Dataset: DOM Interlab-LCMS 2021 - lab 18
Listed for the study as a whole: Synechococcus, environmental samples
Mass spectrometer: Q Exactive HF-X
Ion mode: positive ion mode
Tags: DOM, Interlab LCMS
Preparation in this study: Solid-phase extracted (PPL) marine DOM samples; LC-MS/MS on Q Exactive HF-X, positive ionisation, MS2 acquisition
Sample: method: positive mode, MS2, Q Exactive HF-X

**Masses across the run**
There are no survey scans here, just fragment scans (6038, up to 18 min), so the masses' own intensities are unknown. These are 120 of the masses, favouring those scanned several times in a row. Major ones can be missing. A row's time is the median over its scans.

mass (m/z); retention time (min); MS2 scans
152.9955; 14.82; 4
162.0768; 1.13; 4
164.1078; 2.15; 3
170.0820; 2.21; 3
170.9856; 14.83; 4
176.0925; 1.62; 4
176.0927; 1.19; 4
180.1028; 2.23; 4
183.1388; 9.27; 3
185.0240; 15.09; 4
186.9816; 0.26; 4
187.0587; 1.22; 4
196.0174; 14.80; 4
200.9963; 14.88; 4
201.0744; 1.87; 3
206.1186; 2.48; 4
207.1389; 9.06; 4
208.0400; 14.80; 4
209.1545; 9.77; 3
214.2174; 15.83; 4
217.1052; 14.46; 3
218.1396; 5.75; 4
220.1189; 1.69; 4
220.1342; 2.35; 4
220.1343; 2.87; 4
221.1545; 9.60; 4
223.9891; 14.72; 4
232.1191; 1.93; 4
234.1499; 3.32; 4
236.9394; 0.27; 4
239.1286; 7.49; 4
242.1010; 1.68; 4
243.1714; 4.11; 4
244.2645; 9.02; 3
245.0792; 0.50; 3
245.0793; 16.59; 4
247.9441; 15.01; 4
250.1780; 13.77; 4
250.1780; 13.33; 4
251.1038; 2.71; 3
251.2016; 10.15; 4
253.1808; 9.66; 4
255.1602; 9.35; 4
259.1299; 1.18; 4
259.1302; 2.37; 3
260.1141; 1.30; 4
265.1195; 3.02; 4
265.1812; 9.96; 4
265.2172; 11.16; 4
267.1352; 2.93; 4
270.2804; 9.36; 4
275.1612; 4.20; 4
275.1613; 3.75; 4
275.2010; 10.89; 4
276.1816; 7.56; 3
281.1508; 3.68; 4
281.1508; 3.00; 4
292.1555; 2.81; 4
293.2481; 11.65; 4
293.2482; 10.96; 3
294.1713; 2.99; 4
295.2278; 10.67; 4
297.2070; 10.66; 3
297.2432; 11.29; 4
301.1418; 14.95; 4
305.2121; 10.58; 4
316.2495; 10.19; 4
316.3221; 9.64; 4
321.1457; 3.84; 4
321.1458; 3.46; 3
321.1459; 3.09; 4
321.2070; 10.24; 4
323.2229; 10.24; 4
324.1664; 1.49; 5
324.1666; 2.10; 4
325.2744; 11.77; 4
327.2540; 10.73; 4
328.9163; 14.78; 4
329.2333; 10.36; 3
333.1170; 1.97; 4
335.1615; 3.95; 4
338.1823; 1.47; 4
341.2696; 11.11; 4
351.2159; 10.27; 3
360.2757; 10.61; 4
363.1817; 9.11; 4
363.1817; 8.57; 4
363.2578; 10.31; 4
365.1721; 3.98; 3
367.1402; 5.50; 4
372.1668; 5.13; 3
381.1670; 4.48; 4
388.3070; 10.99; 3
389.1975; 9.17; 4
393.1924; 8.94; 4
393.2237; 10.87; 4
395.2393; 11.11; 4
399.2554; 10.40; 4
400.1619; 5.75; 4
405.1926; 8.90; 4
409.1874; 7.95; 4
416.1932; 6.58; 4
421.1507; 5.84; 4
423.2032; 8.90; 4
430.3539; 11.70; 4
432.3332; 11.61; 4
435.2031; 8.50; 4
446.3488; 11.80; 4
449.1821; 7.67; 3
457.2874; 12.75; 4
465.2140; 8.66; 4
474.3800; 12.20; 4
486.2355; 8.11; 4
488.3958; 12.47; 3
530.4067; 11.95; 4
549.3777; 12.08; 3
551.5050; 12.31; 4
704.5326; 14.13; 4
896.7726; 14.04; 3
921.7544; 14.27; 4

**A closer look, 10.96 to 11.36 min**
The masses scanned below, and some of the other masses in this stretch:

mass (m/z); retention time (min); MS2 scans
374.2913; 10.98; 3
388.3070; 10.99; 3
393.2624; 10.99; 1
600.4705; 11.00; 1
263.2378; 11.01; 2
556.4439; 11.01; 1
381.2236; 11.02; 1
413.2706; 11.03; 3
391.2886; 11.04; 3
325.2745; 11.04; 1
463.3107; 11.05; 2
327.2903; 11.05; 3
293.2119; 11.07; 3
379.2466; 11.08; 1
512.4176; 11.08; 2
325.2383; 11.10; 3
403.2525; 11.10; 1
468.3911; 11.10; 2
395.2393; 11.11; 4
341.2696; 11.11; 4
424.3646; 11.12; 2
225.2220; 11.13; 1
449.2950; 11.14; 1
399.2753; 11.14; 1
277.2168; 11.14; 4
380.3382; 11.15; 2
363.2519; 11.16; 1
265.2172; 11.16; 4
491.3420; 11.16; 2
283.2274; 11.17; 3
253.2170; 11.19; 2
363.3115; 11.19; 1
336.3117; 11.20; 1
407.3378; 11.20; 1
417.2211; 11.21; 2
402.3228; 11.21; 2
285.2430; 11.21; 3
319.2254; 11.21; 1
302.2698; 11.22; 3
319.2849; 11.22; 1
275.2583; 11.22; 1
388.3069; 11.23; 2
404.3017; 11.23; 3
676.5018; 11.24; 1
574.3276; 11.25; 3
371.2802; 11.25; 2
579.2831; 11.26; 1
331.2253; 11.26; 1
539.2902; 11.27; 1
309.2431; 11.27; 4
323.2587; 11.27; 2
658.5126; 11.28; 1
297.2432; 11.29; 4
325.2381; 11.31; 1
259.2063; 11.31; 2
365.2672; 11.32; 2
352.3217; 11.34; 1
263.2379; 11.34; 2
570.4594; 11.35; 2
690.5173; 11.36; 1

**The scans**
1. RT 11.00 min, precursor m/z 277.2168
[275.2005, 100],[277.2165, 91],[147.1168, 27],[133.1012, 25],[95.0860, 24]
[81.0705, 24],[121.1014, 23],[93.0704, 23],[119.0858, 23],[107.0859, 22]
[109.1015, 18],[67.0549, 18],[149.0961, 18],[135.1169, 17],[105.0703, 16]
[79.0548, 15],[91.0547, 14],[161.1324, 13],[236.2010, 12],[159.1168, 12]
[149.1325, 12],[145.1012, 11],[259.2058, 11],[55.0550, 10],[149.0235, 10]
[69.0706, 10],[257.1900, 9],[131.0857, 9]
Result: The ion is C18H29O2+. Confidence 1.00.
Peaks:
- 55.0550 = C4H7+
- 67.0549 = C5H7+
- 69.0706 = C5H9+
- 79.0548 = C6H7+
- 81.0705 = C6H9+
- 91.0547 = C7H7+
- 93.0704 = C7H9+
- 95.0860 = C7H11+
- 105.0703 = C8H9+
- 107.0859 = C8H11+
- 109.1015 = C8H13+
- 119.0858 = C9H11+
- 121.1014 = C9H13+
- 131.0857 = C10H11+
- 133.1012 = C10H13+
- 135.1169 = C10H15+
- 145.1012 = C11H13+
- 147.1168 = C11H15+
- 149.0961 = C10H13O+
- 149.1325 = C11H17+
- 159.1168 = C12H15+
- 161.1324 = C12H17+
- 259.2058 = C18H27O+ (H2O lost)
- 277.2165 = C18H29O2+ precursor

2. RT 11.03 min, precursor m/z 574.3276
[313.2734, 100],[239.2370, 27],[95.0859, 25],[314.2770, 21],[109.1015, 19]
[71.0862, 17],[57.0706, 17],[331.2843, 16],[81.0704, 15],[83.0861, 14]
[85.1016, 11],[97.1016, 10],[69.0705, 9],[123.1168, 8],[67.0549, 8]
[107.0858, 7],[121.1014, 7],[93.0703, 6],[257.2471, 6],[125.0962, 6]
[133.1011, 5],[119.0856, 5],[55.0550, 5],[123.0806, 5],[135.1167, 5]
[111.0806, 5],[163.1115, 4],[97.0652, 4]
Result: A weak lead: SQMG 16:0, C25H48O11S, [M+NH4]+. Confidence 0.65.
Peaks:
- 55.0550 = C4H7+
- 57.0706 = C4H9+
- 67.0549 = C5H7+
- 69.0705 = C5H9+
- 71.0862 = C5H11+
- 81.0704 = C6H9+
- 83.0861 = C6H11+
- 85.1016 = C6H13+
- 93.0703 = C7H9+
- 95.0859 = C7H11+
- 97.0652 = C6H9O+
- 97.1016 = C7H13+
- 107.0858 = C8H11+
- 109.1015 = C8H13+
- 111.0806 = C7H11O+
- 119.0856 = C9H11+
- 121.1014 = C9H13+
- 123.0806 = C8H11O+
- 123.1168 = C9H15+
- 125.0962 = C8H13O+
- 133.1011 = C10H13+
- 135.1167 = C10H15+
- 163.1115 = C11H15O+
- 239.2370 = C16H31O+
- 257.2471 = C16H33O2+
- 313.2734 = C19H37O3+
- 331.2843 = C19H39O4+

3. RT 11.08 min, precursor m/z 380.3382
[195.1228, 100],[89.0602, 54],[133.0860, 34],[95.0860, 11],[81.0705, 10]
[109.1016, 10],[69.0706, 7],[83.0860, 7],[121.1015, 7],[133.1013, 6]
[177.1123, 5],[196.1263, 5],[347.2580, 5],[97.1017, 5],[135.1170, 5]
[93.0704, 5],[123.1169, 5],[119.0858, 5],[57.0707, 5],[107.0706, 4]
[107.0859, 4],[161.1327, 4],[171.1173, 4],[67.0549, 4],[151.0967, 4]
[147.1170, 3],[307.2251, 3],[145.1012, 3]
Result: Tentatively 3,6,9,12-Tetraoxatetracosan-1-ol, CCCCCCCCCCCCOCCOCCOCCOCCO or a related isomer (C20H42O5, [M+NH4]+). Confidence 0.54. Likely class: Organooxygen compounds.
Peaks:
- 57.0707 = C4H9+
- 69.0706 = C5H9+
- 81.0705 = C6H9+
- 83.0860 = C6H11+
- 93.0704 = C7H9+
- 95.0860 = C7H11+
- 97.1017 = C7H13+
- 107.0706 = C4H11O3+
- 107.0859 = C8H11+
- 109.1016 = C8H13+
- 119.0858 = C9H11+
- 121.1015 = C9H13+
- 123.1169 = C9H15+
- 133.1013 = C10H13+
- 135.1170 = C10H15+
- 161.1327 = C12H17+
- 195.1228 = C8H19O5+

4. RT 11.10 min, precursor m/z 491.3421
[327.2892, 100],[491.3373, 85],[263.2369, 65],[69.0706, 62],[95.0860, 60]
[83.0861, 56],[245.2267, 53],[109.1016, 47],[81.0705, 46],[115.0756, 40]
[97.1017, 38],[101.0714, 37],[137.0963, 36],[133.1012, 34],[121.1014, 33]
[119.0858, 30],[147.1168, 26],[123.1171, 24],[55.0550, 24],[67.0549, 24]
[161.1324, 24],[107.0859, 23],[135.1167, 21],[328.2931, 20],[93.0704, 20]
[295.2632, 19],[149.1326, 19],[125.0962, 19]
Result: Small ions: 161.1324 C12H17+, 149.1326 C11H17+, 147.1168 C11H15+, 135.1167 C10H15+, 133.1012 C10H13+, 123.1171 C9H15+, 121.1014 C9H13+, 119.0858 C9H11+, 109.1016 C8H13+, 107.0859 C8H11+, 101.0714 C4H9N2O+, 97.1017 C7H13+, 95.0860 C7H11+, 93.0704 C7H9+, 83.0861 C6H11+, 81.0705 C6H9+, 69.0706 C5H9+, 67.0549 C5H7+, 55.0550 C4H7+. No confident formula. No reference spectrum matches.

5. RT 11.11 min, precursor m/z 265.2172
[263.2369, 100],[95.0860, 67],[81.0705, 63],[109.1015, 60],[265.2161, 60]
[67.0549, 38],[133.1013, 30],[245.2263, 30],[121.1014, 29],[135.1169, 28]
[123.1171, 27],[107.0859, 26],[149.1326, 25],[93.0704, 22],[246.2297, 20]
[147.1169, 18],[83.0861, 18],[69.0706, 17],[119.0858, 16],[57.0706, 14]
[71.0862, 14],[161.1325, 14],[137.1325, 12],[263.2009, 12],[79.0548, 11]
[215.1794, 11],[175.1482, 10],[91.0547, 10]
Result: The ion is C17H29O2+. Confidence 1.00.
Peaks:
- 57.0706 = C4H9+
- 67.0549 = C5H7+
- 69.0706 = C5H9+
- 71.0862 = C5H11+
- 79.0548 = C6H7+
- 81.0705 = C6H9+
- 83.0861 = C6H11+
- 91.0547 = C7H7+
- 93.0704 = C7H9+
- 95.0860 = C7H11+
- 107.0859 = C8H11+
- 109.1015 = C8H13+
- 119.0858 = C9H11+
- 121.1014 = C9H13+
- 123.1171 = C9H15+
- 133.1013 = C10H13+
- 135.1169 = C10H15+
- 137.1325 = C10H17+
- 147.1169 = C11H15+
- 149.1326 = C11H17+
- 161.1325 = C12H17+
- 175.1482 = C13H19+ (C4H10O2 lost)
- 215.1794 = C16H23+
- 265.2161 = C17H29O2+ precursor

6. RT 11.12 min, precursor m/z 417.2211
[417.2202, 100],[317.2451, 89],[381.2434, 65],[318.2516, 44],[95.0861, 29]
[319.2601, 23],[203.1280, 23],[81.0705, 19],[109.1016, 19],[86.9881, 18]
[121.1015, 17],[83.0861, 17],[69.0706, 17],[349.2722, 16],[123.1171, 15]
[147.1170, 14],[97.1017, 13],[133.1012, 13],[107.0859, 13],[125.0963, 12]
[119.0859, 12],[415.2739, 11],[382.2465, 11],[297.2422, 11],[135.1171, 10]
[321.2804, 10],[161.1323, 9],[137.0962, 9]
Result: Precursor loses HCl to 381.2434. Small ions: 161.1323 C12H17+, 147.1170 C11H15+, 135.1171 C10H15+, 133.1012 C10H13+, 123.1171 C9H15+, 121.1015 C9H13+, 119.0859 C9H11+, 109.1016 C8H13+, 107.0859 C8H11+, 97.1017 C7H13+, 95.0861 C7H11+, 83.0861 C6H11+, 81.0705 C6H9+, 69.0706 C5H9+. No confident formula. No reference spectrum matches.

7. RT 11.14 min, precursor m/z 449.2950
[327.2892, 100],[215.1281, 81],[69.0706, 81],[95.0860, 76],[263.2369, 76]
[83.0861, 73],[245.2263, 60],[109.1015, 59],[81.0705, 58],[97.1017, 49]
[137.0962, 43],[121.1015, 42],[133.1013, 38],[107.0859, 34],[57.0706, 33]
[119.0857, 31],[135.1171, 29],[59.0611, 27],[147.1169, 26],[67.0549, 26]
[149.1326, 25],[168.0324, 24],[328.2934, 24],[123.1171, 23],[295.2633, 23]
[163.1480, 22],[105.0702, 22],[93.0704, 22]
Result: Small ions: 163.1480 C12H19+, 149.1326 C11H17+, 147.1169 C11H15+, 135.1171 C10H15+, 133.1013 C10H13+, 123.1171 C9H15+, 121.1015 C9H13+, 119.0857 C9H11+, 109.1015 C8H13+, 107.0859 C8H11+, 105.0702 C8H9+, 97.1017 C7H13+, 95.0860 C7H11+, 93.0704 C7H9+, 83.0861 C6H11+, 81.0705 C6H9+, 69.0706 C5H9+, 67.0549 C5H7+, 59.0611 C2H7N2+, 57.0706 C4H9+. Ranked ion formulas (unconfirmed): C23H45O6S+ 0.19. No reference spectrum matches.

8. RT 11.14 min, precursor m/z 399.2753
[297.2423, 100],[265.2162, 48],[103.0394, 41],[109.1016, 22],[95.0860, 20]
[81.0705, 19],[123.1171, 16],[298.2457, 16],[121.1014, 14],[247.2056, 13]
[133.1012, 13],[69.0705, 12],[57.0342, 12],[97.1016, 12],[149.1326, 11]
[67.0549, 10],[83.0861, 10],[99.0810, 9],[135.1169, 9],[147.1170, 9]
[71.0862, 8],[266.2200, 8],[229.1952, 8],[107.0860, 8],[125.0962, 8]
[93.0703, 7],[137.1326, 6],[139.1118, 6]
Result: Ion C22H39O6+, likely [M+H]+ of C22H38O6; structure open. Confidence 0.82.
Peaks:
- 57.0342 = C3H5O+
- 67.0549 = C5H7+
- 69.0705 = C5H9+
- 71.0862 = C5H11+
- 81.0705 = C6H9+
- 83.0861 = C6H11+
- 93.0703 = C7H9+
- 95.0860 = C7H11+
- 97.1016 = C7H13+
- 99.0810 = C6H11O+
- 103.0394 = C4H7O3+
- 107.0860 = C8H11+
- 109.1016 = C8H13+
- 121.1014 = C9H13+
- 123.1171 = C9H15+
- 125.0962 = C8H13O+
- 133.1012 = C10H13+
- 135.1169 = C10H15+
- 137.1326 = C10H17+
- 139.1118 = C9H15O+
- 147.1170 = C11H15+
- 149.1326 = C11H17+
- 247.2056 = C17H27O+
- 265.2162 = C17H29O2+
- 297.2423 = C18H33O3+

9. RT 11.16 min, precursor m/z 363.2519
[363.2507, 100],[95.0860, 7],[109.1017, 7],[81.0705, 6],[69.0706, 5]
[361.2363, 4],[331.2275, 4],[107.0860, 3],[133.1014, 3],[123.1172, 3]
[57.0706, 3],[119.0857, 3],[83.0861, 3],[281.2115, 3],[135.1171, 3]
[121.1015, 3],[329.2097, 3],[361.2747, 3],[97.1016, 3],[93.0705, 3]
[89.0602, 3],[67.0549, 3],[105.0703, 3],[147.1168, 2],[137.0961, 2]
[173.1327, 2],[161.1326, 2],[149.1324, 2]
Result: Comes out with scan 8, and together they fit one molecule, C22H38O6, as [M+H]+ there and [M+H-2H2O]+ here. Without that clue: Ion formula probably C20H36NaO4+. Confidence 0.81.
Peaks:
- 57.0706 = C4H9+
- 67.0549 = C5H7+
- 69.0706 = C5H9+
- 81.0705 = C6H9+
- 83.0861 = C6H11+
- 93.0705 = C7H9+
- 95.0860 = C7H11+
- 97.1016 = C7H13+
- 105.0703 = C8H9+
- 107.0860 = C8H11+
- 109.1017 = C8H13+
- 119.0857 = C9H11+
- 121.1015 = C9H13+
- 123.1172 = C9H15+
- 133.1014 = C10H13+
- 135.1171 = C10H15+
- 137.0961 = C9H13O+
- 147.1168 = C11H15+
- 149.1324 = C11H17+
- 161.1326 = C12H17+
- 173.1327 = C13H17+
- 281.2115 = C17H29O3+ (C3H7NaO lost)
- 363.2507 = C20H36NaO4+ precursor

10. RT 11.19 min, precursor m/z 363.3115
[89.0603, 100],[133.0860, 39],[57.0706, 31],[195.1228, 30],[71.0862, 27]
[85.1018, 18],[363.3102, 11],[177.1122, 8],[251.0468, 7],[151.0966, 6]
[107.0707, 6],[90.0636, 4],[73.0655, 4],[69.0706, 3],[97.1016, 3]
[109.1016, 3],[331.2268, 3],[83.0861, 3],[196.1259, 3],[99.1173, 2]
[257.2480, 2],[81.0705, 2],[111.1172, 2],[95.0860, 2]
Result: Appears at about the same time as scan 3, and together they fit one molecule, C20H42O5, as [M+NH4]+ there and [M+H]+ here. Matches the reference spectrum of 3,6,9,12-Tetraoxatetracosan-1-ol. Formula C20H42O5, ion [M+H]+, structure CCCCCCCCCCCCOCCOCCOCCOCCO. The spectrum does not place double bonds or branches.
Peaks:
- 57.0706 = C4H9+
- 69.0706 = C5H9+
- 71.0862 = C5H11+
- 73.0655 = C4H9O+
- 83.0861 = C6H11+
- 85.1018 = C6H13+
- 97.1016 = C7H13+
- 99.1173 = C7H15+
- 107.0707 = C4H11O3+
- 111.1172 = C8H15+
- 151.0966 = C6H15O4+
- 195.1228 = C8H19O5+
- 257.2480 = C16H33O2+
- 363.3102 = C20H43O5+ precursor

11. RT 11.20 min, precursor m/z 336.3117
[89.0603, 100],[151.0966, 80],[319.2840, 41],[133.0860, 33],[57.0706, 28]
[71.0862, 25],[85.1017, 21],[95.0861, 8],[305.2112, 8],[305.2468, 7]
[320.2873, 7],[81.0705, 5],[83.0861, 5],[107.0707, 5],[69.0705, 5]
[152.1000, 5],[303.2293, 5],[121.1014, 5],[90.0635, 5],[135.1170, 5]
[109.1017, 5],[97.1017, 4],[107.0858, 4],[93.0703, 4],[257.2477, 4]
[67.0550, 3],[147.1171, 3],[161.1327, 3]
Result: Tentatively Triethylene Glycol Monododecyl Ether, CCCCCCCCCCCCOCCOCCOCCO or a related isomer (C18H38O4, [M+NH4]+). Confidence 0.69. Likely class: Organooxygen compounds.
Peaks:
- 57.0706 = C4H9+
- 69.0705 = C5H9+
- 71.0862 = C5H11+
- 81.0705 = C6H9+
- 83.0861 = C6H11+
- 85.1017 = C6H13+
- 95.0861 = C7H11+
- 97.1017 = C7H13+
- 107.0707 = C4H11O3+
- 109.1017 = C8H13+
- 121.1014 = C9H13+
- 135.1170 = C10H15+
- 151.0966 = C6H15O4+
- 319.2840 = C18H39O4+ (NH3 lost)

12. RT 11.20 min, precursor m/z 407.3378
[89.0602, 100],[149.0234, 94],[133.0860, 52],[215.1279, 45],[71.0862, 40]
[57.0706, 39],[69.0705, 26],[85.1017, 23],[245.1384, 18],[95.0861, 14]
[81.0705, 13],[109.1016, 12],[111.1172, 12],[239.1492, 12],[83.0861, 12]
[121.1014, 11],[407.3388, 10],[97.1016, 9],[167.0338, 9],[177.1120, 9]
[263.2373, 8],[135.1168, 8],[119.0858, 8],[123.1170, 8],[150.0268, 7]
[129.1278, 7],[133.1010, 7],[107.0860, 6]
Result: Tentatively Laureth-5, CCCCCCCCCCCCOCCOCCOCCOCCOCCO or a related isomer (C22H46O6, [M+H]+). Confidence 0.57. Likely class: Organooxygen compounds.
Peaks:
- 57.0706 = C4H9+
- 69.0705 = C5H9+
- 71.0862 = C5H11+
- 81.0705 = C6H9+
- 83.0861 = C6H11+
- 85.1017 = C6H13+
- 95.0861 = C7H11+
- 97.1016 = C7H13+
- 107.0860 = C8H11+
- 109.1016 = C8H13+
- 111.1172 = C8H15+
- 119.0858 = C9H11+
- 121.1014 = C9H13+
- 123.1170 = C9H15+
- 129.1278 = C8H17O+
- 133.1010 = C10H13+
- 135.1168 = C10H15+
- 215.1279 = C11H19O4+
- 239.1492 = C10H23O6+
- 407.3388 = C22H47O6+ precursor
Possible structures for C22H46O6 [M+H]+ (probability):
- Laureth-5, CCCCCCCCCCCCOCCOCCOCCOCCOCCO (26%)
- CCCCCCCCC(C)CCOCCOCCOCCOCCOCCO (4%)
- none of these (70%)

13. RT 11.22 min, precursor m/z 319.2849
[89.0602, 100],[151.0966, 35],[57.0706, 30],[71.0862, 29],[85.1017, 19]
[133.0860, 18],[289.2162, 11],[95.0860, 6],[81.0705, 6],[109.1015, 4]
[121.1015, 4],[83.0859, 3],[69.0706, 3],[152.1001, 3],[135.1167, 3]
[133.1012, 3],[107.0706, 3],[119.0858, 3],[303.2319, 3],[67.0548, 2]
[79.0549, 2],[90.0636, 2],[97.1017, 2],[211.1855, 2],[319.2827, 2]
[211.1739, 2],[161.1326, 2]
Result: Comes out with scan 11, and the two masses fit one molecule, C18H38O4, as [M+NH4]+ there and [M+H]+ here. Triethylene Glycol Monododecyl Ether, C18H38O4, [M+H]+, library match (level 2). SMILES C(COCCOCCO)OCCCCCCCCCCCC The spectrum does not place double bonds or branches.
Peaks:
- 57.0706 = C4H9+
- 71.0862 = C5H11+
- 85.1017 = C6H13+
- 97.1017 = C7H13+
- 107.0706 = C4H11O3+
- 151.0966 = C6H15O4+
- 319.2827 = C18H39O4+ precursor

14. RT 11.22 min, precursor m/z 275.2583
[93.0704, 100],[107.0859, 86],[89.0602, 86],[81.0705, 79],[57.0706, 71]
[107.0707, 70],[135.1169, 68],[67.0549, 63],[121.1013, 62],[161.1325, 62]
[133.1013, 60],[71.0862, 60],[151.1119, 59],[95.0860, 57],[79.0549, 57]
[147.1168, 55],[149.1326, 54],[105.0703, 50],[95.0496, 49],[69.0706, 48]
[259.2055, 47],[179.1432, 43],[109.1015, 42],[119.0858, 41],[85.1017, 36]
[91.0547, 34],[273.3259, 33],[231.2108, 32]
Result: Tentatively 2-(2-dodecoxyethoxy)ethanol, CCCCCCCCCCCCOCCOCCO or a related isomer (C16H34O3, [M+H]+). This scan alone may not settle the call. Confidence 0.51.
Peaks:
- 57.0706 = C4H9+
- 67.0549 = C5H7+
- 69.0706 = C5H9+
- 71.0862 = C5H11+
- 79.0549 = C6H7+
- 81.0705 = C6H9+
- 85.1017 = C6H13+
- 93.0704 = C7H9+
- 95.0860 = C7H11+
- 107.0707 = C4H11O3+
- 107.0859 = C8H11+
- 109.1015 = C8H13+
- 121.1013 = C9H13+
- 135.1169 = C10H15+
- 149.1326 = C11H17+

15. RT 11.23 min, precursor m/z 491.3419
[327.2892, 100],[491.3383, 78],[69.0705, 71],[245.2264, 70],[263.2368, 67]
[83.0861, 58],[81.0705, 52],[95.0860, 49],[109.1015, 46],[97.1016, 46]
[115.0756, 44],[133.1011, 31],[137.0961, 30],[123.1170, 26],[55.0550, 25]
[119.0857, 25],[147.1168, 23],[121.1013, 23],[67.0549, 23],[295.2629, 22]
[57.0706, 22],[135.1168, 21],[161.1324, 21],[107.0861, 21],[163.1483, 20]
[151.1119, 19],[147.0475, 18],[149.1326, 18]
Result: Ion formula probably C26H51O6S+. Confidence 0.51.
Peaks:
- 55.0550 = C4H7+
- 57.0706 = C4H9+
- 67.0549 = C5H7+
- 69.0705 = C5H9+
- 81.0705 = C6H9+
- 83.0861 = C6H11+
- 95.0860 = C7H11+
- 97.1016 = C7H13+
- 107.0861 = C8H11+
- 109.1015 = C8H13+
- 115.0756 = C6H11O2+
- 119.0857 = C9H11+
- 121.1013 = C9H13+
- 123.1170 = C9H15+
- 133.1011 = C10H13+
- 135.1168 = C10H15+
- 137.0961 = C9H13O+
- 147.0475 = C6H11O2S+
- 147.1168 = C11H15+
- 149.1326 = C11H17+
- 151.1119 = C10H15O+
- 161.1324 = C12H17+
- 163.1483 = C12H19+
- 245.2264 = C18H29+
- 263.2368 = C18H31O+
- 295.2629 = C19H35O2+
- 327.2892 = C20H39O3+
- 491.3383 = C26H51O6S+ precursor

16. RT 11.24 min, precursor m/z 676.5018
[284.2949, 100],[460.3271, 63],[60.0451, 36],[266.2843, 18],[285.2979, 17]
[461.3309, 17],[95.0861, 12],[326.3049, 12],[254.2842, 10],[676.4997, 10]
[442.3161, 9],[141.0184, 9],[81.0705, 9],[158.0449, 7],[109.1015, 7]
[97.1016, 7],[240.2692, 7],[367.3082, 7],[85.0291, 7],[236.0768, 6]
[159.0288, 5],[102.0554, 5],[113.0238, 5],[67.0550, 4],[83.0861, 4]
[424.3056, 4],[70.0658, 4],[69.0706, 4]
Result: Ion C36H70NO10+, likely [M+H]+ of C36H69NO10; structure open. Confidence 0.74.
Peaks:
- 60.0451 = C2H6NO+
- 67.0550 = C5H7+
- 69.0706 = C5H9+
- 70.0658 = C4H8N+
- 81.0705 = C6H9+
- 83.0861 = C6H11+
- 85.0291 = C4H5O2+
- 95.0861 = C7H11+
- 97.1016 = C7H13+
- 102.0554 = C4H8NO2+
- 109.1015 = C8H13+
- 113.0238 = C5H5O3+
- 141.0184 = C6H5O4+
- 158.0449 = C6H8NO4+
- 159.0288 = C6H7O5+
- 236.0768 = C8H14NO7+
- 240.2692 = C16H34N+
- 254.2842 = C17H36N+
- 266.2843 = C18H36N+
- 284.2949 = C18H38NO+
- 326.3049 = C20H40NO2+
- 442.3161 = C24H44NO6+
- 460.3271 = C24H46NO7+
- 676.4997 = C36H70NO10+ precursor

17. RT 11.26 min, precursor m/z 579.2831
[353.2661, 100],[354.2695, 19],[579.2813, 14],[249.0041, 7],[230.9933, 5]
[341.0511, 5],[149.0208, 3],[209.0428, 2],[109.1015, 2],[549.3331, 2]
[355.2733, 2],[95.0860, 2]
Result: This mass peaks at the same time as that of scan 2, and the two masses fit one molecule, C25H48O11S, as [M+NH4]+ there and [M+Na]+ here. Probably SQMG 16:0, C25H48O11S, as [M+Na]+. Confidence 0.74.
Peaks:
- 341.0511 = C9H18NaO10S+
- 353.2661 = C19H38NaO4+
- 579.2813 = C25H48NaO11S+ precursor

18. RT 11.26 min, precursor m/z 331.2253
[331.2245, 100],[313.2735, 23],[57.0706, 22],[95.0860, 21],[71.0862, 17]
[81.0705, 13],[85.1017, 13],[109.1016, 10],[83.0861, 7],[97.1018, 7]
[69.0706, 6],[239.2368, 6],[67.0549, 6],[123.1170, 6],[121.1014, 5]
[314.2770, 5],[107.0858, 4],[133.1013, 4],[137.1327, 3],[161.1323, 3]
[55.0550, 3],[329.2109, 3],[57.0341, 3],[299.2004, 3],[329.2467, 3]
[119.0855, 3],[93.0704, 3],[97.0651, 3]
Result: Ion formula probably C19H32NaO3+. Confidence 0.64.
Peaks:
- 55.0550 = C4H7+
- 57.0341 = C3H5O+
- 57.0706 = C4H9+
- 67.0549 = C5H7+
- 69.0706 = C5H9+
- 71.0862 = C5H11+
- 81.0705 = C6H9+
- 83.0861 = C6H11+
- 85.1017 = C6H13+
- 93.0704 = C7H9+
- 95.0860 = C7H11+
- 97.0651 = C6H9O+
- 97.1018 = C7H13+
- 107.0858 = C8H11+
- 109.1016 = C8H13+
- 119.0855 = C9H11+
- 121.1014 = C9H13+
- 123.1170 = C9H15+
- 133.1013 = C10H13+
- 137.1327 = C10H17+
- 161.1323 = C12H17+
- 239.2368 = C16H31O+ (C3HNaO2 lost)
- 299.2004 = C18H28NaO2+ (CH4O lost)
- 331.2245 = C19H32NaO3+ precursor

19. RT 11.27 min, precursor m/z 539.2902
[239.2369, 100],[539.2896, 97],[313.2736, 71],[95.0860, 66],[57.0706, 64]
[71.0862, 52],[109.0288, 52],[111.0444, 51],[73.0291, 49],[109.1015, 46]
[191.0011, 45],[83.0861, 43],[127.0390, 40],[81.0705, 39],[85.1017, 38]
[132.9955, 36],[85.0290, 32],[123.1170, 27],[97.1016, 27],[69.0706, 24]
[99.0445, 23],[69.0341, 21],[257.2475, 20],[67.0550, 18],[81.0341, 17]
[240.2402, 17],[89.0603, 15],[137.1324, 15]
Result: Ion formula probably C25H47O10S+. Confidence 0.51.
Peaks:
- 57.0706 = C4H9+
- 67.0550 = C5H7+
- 69.0341 = C4H5O+
- 69.0706 = C5H9+
- 71.0862 = C5H11+
- 73.0291 = C3H5O2+
- 81.0341 = C5H5O+
- 81.0705 = C6H9+
- 83.0861 = C6H11+
- 85.0290 = C4H5O2+
- 85.1017 = C6H13+
- 89.0603 = C4H9O2+
- 95.0860 = C7H11+
- 97.1016 = C7H13+
- 99.0445 = C5H7O2+
- 109.0288 = C6H5O2+
- 109.1015 = C8H13+
- 111.0444 = C6H7O2+
- 123.1170 = C9H15+
- 127.0390 = C6H7O3+
- 132.9955 = C4H5O3S+
- 137.1324 = C10H17+
- 191.0011 = C6H7O5S+
- 239.2369 = C16H31O+
- 257.2475 = C16H33O2+
- 313.2736 = C19H37O3+
- 539.2896 = C25H47O10S+ precursor

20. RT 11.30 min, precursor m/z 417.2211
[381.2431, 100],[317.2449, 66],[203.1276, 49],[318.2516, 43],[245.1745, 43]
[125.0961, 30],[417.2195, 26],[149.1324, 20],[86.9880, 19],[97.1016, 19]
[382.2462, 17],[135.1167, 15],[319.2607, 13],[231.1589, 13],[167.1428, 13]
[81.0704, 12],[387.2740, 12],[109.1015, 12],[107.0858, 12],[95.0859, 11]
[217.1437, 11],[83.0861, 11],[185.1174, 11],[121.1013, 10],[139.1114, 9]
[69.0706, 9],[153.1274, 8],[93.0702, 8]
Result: Precursor loses HCl to 381.2431. Small ions: 149.1324 C11H17+, 135.1167 C10H15+, 121.1013 C9H13+, 109.1015 C8H13+, 107.0858 C8H11+, 97.1016 C7H13+, 95.0859 C7H11+, 93.0702 C7H9+, 83.0861 C6H11+, 81.0704 C6H9+, 69.0706 C5H9+. No confident formula. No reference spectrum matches.

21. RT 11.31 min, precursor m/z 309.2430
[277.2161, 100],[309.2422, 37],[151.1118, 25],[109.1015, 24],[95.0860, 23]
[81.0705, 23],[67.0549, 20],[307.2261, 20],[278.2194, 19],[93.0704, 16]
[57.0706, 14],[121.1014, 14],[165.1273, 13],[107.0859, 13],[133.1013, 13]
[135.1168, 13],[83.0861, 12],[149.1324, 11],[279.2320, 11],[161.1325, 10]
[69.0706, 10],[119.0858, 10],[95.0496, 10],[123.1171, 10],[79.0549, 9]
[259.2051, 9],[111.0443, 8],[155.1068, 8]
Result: The ion is C19H33O3+. Confidence 1.00.
Peaks:
- 57.0706 = C4H9+
- 67.0549 = C5H7+
- 69.0706 = C5H9+
- 79.0549 = C6H7+
- 81.0705 = C6H9+
- 83.0861 = C6H11+
- 93.0704 = C7H9+
- 95.0496 = C6H7O+
- 95.0860 = C7H11+
- 107.0859 = C8H11+
- 109.1015 = C8H13+
- 111.0443 = C6H7O2+
- 119.0858 = C9H11+
- 121.1014 = C9H13+
- 123.1171 = C9H15+
- 133.1013 = C10H13+
- 135.1168 = C10H15+
- 149.1324 = C11H17+
- 151.1118 = C10H15O+
- 155.1068 = C9H15O2+
- 161.1325 = C12H17+
- 165.1273 = C11H17O+
- 259.2051 = C18H27O+
- 277.2161 = C18H29O2+ (CH4O lost)
- 279.2320 = C18H31O2+ (CH2O lost)
- 309.2422 = C19H33O3+ precursor

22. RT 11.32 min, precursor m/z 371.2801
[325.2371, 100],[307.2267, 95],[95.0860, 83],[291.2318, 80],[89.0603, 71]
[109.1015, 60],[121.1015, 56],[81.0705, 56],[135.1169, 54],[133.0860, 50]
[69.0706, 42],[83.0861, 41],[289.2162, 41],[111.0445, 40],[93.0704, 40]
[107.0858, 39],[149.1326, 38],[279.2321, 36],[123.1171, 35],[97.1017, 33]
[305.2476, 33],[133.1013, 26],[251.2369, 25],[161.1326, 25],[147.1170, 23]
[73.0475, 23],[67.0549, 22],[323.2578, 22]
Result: Ion C21H39O5+, likely [M+H]+ of C21H38O5; structure open. Confidence 0.76.
Peaks:
- 67.0549 = C5H7+
- 69.0706 = C5H9+
- 81.0705 = C6H9+
- 83.0861 = C6H11+
- 93.0704 = C7H9+
- 95.0860 = C7H11+
- 97.1017 = C7H13+
- 107.0858 = C8H11+
- 109.1015 = C8H13+
- 111.0445 = C6H7O2+
- 121.1015 = C9H13+
- 123.1171 = C9H15+
- 133.1013 = C10H13+
- 135.1169 = C10H15+
- 147.1170 = C11H15+
- 149.1326 = C11H17+
- 161.1326 = C12H17+
- 251.2369 = C17H31O+
- 279.2321 = C18H31O2+ (C3H8O3 lost)
- 289.2162 = C19H29O2+
- 291.2318 = C19H31O2+
- 305.2476 = C20H33O2+
- 307.2267 = C19H31O3+
- 323.2578 = C20H35O3+ (CH4O2 lost)
- 325.2371 = C19H33O4+ (C2H6O lost)

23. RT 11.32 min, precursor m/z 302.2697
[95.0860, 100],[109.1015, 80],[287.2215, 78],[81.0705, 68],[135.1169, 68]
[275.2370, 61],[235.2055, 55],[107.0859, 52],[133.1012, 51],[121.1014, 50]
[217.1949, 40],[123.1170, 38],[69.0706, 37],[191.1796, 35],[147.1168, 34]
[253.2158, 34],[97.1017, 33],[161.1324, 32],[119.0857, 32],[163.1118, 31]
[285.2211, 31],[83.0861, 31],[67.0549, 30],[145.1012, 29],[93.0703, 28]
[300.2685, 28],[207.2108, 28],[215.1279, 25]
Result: Ion formula probably C17H36NO3+. Confidence 0.54.
Peaks:
- 67.0549 = C5H7+
- 69.0706 = C5H9+
- 81.0705 = C6H9+
- 83.0861 = C6H11+
- 93.0703 = C7H9+
- 95.0860 = C7H11+
- 97.1017 = C7H13+
- 107.0859 = C8H11+
- 109.1015 = C8H13+
- 119.0857 = C9H11+
- 121.1014 = C9H13+
- 123.1170 = C9H15+
- 133.1012 = C10H13+
- 135.1169 = C10H15+
- 145.1012 = C11H13+
- 147.1168 = C11H15+
- 161.1324 = C12H17+
- 163.1118 = C11H15O+
- 191.1796 = C14H23+
- 207.2108 = C15H27+
- 217.1949 = C16H25+
- 235.2055 = C16H27O+
- 253.2158 = C16H29O2+

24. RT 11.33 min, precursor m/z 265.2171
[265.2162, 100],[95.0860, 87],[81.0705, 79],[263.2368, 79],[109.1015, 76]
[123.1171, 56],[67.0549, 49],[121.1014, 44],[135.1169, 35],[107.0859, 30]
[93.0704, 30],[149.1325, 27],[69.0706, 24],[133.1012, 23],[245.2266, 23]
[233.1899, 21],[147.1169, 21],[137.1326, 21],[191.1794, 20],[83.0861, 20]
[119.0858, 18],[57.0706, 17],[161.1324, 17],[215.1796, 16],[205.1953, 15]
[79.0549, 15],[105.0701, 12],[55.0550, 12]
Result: The ion is C17H29O2+. Confidence 1.00.
Peaks:
- 55.0550 = C4H7+
- 57.0706 = C4H9+
- 67.0549 = C5H7+
- 69.0706 = C5H9+
- 79.0549 = C6H7+
- 81.0705 = C6H9+
- 83.0861 = C6H11+
- 93.0704 = C7H9+
- 95.0860 = C7H11+
- 105.0701 = C8H9+
- 107.0859 = C8H11+
- 109.1015 = C8H13+
- 119.0858 = C9H11+
- 121.1014 = C9H13+
- 123.1171 = C9H15+
- 133.1012 = C10H13+
- 135.1169 = C10H15+
- 137.1326 = C10H17+
- 147.1169 = C11H15+
- 149.1325 = C11H17+
- 161.1324 = C12H17+
- 191.1794 = C14H23+ (C3H6O2 lost)
- 205.1953 = C15H25+ (C2H4O2 lost)
- 215.1796 = C16H23+
- 233.1899 = C16H25O+ (CH4O lost)
- 265.2162 = C17H29O2+ precursor

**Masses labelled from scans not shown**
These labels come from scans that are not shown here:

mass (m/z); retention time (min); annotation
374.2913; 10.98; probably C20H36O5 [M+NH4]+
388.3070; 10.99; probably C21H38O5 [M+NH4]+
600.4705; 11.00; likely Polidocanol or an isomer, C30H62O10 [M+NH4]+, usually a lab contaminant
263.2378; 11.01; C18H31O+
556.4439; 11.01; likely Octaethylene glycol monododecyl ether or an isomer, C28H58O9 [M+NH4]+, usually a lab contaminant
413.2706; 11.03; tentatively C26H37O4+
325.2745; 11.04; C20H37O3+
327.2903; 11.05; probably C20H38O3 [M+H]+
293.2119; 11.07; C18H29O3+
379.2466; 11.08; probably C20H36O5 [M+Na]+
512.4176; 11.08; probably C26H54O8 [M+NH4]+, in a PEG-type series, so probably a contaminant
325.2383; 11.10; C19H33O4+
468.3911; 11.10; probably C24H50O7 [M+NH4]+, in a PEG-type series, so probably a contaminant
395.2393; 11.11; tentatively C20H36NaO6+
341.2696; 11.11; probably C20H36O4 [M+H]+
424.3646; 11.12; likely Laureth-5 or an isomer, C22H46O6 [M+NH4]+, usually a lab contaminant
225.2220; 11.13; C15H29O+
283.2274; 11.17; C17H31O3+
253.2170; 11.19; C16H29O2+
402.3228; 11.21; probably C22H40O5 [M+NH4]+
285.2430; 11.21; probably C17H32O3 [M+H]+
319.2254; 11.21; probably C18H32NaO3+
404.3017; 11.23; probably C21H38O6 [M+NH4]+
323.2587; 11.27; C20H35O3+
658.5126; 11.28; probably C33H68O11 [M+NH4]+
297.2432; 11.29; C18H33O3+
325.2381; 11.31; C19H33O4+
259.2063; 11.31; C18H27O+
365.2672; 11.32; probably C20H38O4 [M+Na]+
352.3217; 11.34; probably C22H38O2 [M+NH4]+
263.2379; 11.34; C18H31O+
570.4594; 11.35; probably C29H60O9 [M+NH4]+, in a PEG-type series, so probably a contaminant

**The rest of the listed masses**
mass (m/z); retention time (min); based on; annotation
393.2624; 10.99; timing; probably [M+Na]+ of the molecule that gives 388.3070 (C21H38O5)
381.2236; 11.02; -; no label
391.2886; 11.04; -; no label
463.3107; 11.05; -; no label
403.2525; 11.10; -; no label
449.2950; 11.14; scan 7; no label
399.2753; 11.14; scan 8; probably C22H38O6 [M+H]+
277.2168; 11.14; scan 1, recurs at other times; C18H29O2+ (perhaps background, or a peak's tail)
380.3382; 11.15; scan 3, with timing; probably [M+NH4]+ of the molecule that gives 363.3115 (putatively 3,6,9,12-Tetraoxatetracosan-1-ol or an isomer), usually a lab contaminant
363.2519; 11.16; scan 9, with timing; tentatively C20H36NaO4+, though it may just be [M+H-2H2O]+ of the molecule that gives 399.2753 (C22H38O6)
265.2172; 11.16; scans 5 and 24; C17H29O2+
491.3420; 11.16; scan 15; tentatively C26H51O6S+
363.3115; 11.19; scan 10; putatively 3,6,9,12-Tetraoxatetracosan-1-ol or an isomer, C20H42O5 [M+H]+, usually a lab contaminant
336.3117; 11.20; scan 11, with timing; probably [M+NH4]+ of the molecule that gives 319.2849 (putatively Triethylene Glycol Monododecyl Ether or an isomer), usually a lab contaminant
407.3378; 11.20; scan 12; tentatively Laureth-5 or an isomer, C22H46O6 [M+H]+, usually a lab contaminant
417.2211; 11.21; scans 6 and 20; no label
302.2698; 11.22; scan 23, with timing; probably [M+NH4]+ of the molecule that gives 285.2430 (C17H32O3)
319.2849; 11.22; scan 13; putatively Triethylene Glycol Monododecyl Ether or an isomer, C18H38O4 [M+H]+, usually a lab contaminant
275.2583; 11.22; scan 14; tentatively 2-(2-dodecoxyethoxy)ethanol or an isomer, C16H34O3 [M+H]+, usually a lab contaminant
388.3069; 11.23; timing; probably [M+NH4]+ of the molecule that gives 371.2802 (C21H38O5)
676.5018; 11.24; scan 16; probably C36H69NO10 [M+H]+
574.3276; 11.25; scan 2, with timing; probably [M+NH4]+ of the molecule that gives 579.2831 (likely SQMG 16:0)
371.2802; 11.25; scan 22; probably C21H38O5 [M+H]+
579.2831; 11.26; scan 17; likely SQMG 16:0, C25H48O11S [M+Na]+
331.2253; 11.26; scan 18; tentatively C19H32NaO3+
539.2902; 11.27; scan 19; tentatively C25H47O10S+
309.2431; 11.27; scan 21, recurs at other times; C19H33O3+ (perhaps background, or a peak's tail)
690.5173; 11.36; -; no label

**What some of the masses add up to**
- At 10.99 min, 2 masses probably come from one molecule, C21H38O5: 388.3070 [M+NH4]+ and 393.2624 [M+Na]+.
- At 11.19 min, 2 masses probably come from one molecule, putatively 3,6,9,12-Tetraoxatetracosan-1-ol or an isomer (C20H42O5), usually a lab contaminant: 363.3115 [M+H]+ and 380.3382 [M+NH4]+.
- At 11.21 min, 2 masses probably come from one molecule, C17H32O3: 285.2430 [M+H]+ and 302.2698 [M+NH4]+.
- At 11.22 min, 2 masses probably come from one molecule, putatively Triethylene Glycol Monododecyl Ether or an isomer (C18H38O4), usually a lab contaminant: 319.2849 [M+H]+ and 336.3117 [M+NH4]+.
- At 11.25 min, 2 masses probably come from one molecule, C21H38O5: 371.2802 [M+H]+ and 388.3069 [M+NH4]+.
- At 11.26 min, 2 masses probably come from one molecule, likely SQMG 16:0 (C25H48O11S): 579.2831 [M+Na]+ and 574.3276 [M+NH4]+.